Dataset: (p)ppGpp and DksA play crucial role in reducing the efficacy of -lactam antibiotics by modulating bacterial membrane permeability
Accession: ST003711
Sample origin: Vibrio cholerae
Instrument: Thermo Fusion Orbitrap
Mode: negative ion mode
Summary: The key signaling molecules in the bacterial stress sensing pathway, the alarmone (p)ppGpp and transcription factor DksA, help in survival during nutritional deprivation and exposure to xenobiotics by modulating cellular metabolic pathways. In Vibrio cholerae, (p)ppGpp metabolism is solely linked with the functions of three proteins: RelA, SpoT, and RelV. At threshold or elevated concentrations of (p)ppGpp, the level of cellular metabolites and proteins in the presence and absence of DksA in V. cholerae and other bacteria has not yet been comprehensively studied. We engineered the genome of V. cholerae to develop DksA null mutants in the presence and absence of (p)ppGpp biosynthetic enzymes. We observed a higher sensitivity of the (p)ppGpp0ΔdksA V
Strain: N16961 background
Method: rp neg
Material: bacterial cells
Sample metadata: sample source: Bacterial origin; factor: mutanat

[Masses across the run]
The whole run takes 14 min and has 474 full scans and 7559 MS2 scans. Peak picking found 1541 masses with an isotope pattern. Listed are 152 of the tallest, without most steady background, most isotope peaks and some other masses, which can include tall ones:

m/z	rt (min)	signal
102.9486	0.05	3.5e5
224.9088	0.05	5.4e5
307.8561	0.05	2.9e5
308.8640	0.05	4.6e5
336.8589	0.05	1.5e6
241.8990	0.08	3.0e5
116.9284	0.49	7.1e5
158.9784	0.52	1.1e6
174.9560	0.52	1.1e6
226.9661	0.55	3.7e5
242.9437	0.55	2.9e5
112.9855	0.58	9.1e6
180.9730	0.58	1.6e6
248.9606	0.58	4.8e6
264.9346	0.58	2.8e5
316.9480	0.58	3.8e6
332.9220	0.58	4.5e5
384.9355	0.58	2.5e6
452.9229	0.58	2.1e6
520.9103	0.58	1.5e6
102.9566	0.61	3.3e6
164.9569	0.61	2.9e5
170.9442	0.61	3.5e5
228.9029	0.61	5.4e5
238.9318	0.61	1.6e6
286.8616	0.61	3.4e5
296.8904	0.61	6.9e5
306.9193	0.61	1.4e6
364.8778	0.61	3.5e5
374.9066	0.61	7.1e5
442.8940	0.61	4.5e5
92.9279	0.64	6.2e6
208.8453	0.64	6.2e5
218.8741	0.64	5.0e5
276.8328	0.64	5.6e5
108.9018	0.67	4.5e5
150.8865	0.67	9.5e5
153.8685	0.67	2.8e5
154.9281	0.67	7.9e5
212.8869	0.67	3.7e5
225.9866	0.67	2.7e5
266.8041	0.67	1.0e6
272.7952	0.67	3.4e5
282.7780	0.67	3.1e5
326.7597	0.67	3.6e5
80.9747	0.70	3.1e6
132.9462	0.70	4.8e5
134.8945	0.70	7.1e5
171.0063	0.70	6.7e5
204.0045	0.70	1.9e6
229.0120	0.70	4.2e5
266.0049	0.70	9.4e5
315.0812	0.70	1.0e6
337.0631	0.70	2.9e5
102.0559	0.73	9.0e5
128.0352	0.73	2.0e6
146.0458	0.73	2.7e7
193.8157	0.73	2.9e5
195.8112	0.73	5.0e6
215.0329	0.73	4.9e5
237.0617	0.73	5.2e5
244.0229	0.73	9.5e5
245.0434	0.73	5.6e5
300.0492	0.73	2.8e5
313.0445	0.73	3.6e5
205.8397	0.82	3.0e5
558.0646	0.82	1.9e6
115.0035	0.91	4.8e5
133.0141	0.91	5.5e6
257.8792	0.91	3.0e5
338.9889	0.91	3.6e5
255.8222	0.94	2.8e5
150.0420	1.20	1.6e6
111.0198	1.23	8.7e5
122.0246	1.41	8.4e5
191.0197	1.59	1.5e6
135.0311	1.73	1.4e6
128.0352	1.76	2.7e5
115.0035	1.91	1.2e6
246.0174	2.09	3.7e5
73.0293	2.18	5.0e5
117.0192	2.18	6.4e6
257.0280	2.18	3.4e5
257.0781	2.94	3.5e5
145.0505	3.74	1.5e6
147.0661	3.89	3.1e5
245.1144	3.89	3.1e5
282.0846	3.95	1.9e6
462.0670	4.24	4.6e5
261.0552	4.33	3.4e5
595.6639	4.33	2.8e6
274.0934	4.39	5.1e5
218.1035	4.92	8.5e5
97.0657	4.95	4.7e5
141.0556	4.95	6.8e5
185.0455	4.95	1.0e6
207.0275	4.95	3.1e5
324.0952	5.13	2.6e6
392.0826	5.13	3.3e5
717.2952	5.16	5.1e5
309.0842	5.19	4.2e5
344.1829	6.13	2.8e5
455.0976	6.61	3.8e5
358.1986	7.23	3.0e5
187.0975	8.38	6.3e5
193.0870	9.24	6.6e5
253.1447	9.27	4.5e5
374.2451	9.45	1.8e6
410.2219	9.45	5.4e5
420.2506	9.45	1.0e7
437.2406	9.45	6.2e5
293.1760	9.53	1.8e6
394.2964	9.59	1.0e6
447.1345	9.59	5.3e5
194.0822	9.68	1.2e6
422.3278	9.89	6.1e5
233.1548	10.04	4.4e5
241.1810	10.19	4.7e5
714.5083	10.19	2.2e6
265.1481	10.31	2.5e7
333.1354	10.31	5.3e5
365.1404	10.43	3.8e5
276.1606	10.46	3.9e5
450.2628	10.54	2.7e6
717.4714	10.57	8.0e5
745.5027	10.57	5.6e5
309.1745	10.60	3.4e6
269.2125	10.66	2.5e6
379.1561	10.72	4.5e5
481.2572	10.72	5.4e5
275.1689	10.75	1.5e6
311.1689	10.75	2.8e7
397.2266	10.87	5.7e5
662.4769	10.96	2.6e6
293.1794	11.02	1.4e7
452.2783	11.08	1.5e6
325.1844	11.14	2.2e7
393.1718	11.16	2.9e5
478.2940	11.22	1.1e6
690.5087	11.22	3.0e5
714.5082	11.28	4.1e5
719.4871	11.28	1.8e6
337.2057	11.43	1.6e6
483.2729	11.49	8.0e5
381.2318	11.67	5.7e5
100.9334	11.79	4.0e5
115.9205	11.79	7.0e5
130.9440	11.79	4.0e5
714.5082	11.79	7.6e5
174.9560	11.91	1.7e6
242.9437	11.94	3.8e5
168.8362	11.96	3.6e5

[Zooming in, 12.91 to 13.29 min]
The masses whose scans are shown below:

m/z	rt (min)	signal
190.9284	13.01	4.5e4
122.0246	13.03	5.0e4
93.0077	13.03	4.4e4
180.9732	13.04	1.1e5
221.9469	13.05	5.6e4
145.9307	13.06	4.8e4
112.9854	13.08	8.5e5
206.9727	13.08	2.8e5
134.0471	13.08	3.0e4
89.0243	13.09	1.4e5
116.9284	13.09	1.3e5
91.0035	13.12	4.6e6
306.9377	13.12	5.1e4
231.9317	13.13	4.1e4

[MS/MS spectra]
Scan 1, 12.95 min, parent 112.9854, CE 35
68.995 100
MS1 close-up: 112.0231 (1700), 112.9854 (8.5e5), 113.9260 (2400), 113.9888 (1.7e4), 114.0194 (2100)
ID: Tentatively Trifluoroacetic acid, O=C(O)C(F)(F)F (C2HF3O2, [M-H]-).
Structure candidates for C2HF3O2 [M-H]-, most likely first:
53% Trifluoroacetic acid, O=C(O)C(F)(F)F
47% other

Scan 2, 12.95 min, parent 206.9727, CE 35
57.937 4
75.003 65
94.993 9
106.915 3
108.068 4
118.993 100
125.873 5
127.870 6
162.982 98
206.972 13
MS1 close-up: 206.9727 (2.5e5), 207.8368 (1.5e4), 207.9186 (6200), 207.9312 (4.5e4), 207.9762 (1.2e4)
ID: Likely inorganic or metal-containing ion. A better scan would help confirm this.

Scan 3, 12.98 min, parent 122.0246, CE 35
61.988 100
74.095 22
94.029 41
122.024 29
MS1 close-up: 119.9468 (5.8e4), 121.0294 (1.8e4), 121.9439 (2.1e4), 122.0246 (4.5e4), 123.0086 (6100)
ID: Best ion formula, uncertain: C6H4NO2-. A better scan would help confirm this. Much of the strong signal is not assigned to this ion.

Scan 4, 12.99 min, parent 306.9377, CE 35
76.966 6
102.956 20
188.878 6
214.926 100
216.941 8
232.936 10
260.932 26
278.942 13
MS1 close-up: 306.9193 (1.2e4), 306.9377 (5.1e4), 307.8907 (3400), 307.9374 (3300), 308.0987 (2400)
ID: Likely inorganic or metal-containing ion.

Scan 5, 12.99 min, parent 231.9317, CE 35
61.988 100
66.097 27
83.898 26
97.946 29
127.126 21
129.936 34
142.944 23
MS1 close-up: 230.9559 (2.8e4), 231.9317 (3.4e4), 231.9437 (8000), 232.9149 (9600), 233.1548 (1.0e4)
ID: Likely inorganic or metal-containing ion.

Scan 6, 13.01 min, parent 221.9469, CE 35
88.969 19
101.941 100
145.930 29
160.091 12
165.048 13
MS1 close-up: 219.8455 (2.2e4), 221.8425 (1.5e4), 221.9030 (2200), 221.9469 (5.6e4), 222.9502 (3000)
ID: Likely iron adduct ion: FeC4H6O7-.

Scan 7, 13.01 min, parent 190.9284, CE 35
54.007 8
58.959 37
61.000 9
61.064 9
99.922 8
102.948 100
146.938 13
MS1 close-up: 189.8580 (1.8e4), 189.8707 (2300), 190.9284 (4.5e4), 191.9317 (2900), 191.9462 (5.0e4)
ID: Likely inorganic or metal-containing ion.

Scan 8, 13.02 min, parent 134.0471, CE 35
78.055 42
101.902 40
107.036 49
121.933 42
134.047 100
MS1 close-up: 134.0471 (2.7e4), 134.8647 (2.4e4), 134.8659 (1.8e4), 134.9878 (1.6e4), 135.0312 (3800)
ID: Best ion formula, uncertain: C5H4N5-.

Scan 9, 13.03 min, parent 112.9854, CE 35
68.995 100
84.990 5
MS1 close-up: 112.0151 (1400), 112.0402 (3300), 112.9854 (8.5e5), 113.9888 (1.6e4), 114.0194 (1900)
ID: Tentatively Trifluoroacetic acid, O=C(O)C(F)(F)F (C2HF3O2, [M-H]-).
Structure candidates for C2HF3O2 [M-H]-, most likely first:
51% Trifluoroacetic acid, O=C(O)C(F)(F)F
49% other

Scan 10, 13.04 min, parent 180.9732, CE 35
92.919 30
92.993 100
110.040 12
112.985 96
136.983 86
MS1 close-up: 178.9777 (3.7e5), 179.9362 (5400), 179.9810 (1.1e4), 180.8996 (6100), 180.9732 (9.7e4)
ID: Tentatively Trifluoroacetic acid, O=C(O)C(F)(F)F (C2HF3O2, [M-H+HCOONa]-). This ion alone may not settle the call.

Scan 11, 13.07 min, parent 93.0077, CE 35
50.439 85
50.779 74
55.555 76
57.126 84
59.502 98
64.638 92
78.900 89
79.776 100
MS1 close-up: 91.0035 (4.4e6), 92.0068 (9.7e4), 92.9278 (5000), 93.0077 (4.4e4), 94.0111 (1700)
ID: Likely inorganic or metal-containing ion. A better scan would help confirm this.

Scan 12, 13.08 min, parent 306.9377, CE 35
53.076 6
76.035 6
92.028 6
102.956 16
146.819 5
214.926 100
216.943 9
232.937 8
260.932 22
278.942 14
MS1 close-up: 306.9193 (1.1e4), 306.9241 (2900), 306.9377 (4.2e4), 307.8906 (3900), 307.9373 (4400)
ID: Likely inorganic or metal-containing ion.

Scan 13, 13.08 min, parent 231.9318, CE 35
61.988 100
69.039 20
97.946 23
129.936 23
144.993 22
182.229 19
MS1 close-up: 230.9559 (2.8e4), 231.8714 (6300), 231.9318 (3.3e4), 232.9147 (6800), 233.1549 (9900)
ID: Likely inorganic or metal-containing ion.

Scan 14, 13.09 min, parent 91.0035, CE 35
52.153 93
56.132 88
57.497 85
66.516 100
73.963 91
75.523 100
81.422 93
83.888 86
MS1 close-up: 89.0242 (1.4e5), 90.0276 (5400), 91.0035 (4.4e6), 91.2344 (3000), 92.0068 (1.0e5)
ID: Likely inorganic or metal-containing ion. A better scan would help confirm this.

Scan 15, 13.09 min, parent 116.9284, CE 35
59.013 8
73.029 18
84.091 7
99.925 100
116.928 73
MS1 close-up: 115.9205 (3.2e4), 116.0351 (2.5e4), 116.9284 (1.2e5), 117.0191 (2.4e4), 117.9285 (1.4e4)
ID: Likely inorganic or metal-containing ion. A better scan would help confirm this.

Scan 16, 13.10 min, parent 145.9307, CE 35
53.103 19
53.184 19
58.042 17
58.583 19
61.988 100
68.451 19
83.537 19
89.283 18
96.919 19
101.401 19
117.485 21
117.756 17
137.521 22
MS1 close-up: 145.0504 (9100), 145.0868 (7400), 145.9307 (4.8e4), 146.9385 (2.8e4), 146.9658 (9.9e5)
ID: Likely inorganic or metal-containing ion. A better scan would help confirm this.

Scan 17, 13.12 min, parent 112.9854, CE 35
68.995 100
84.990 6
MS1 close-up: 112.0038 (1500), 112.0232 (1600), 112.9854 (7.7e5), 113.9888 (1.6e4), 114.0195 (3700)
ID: Fragments: 84.990 CF3O-, 68.995 CF3-. Likely Trifluoroacetic acid, O=C(O)C(F)(F)F (C2HF3O2, [M-H]-). Class: Carboxylic acids and derivatives.
Structure candidates for C2HF3O2 [M-H]-, most likely first:
81% Trifluoroacetic acid, O=C(O)C(F)(F)F
19% other

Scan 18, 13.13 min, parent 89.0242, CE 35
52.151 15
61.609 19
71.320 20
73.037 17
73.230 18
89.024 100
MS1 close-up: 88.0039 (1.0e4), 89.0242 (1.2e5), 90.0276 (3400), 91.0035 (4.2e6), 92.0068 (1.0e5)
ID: Ion formula C3H5O3-; adduct and structure open. A better scan would help confirm this.

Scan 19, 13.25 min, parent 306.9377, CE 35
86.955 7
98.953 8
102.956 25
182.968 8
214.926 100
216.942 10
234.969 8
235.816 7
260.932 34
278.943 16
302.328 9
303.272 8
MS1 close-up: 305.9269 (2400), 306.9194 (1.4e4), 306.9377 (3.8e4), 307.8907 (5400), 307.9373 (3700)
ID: Likely inorganic or metal-containing ion.

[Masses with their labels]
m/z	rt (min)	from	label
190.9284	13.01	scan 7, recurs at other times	probably an inorganic or metal-containing ion (perhaps background, or a peak's tail)
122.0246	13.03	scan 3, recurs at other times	tentatively C6H4NO2- (the spectrum may be mixed) (perhaps background, or a peak's tail)
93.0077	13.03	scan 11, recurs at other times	probably an inorganic or metal-containing ion (perhaps background, or a peak's tail)
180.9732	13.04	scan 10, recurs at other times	tentatively Trifluoroacetic acid, C2HF3O2 [M-H+HCOONa]-, usually a lab contaminant (perhaps background, or a peak's tail)
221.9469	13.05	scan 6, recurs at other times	probably an iron adduct ion (perhaps background, or a peak's tail)
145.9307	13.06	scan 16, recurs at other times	probably an inorganic or metal-containing ion (perhaps background, or a peak's tail)
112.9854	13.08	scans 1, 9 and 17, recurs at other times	likely Trifluoroacetic acid, C2HF3O2 [M-H]-, usually a lab contaminant (perhaps background, or a peak's tail)
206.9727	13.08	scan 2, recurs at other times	probably an inorganic or metal-containing ion (perhaps background, or a peak's tail)
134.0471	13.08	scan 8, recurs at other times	tentatively C5H4N5- (perhaps background, or a peak's tail)
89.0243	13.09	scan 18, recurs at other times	probably C3H5O3- (perhaps background, or a peak's tail)
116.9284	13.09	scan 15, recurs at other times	probably an inorganic or metal-containing ion (perhaps background, or a peak's tail)
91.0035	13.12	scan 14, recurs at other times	probably an inorganic or metal-containing ion (perhaps background, or a peak's tail)
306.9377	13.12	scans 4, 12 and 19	probably an inorganic or metal-containing ion
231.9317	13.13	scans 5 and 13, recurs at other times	probably an inorganic or metal-containing ion (perhaps background, or a peak's tail)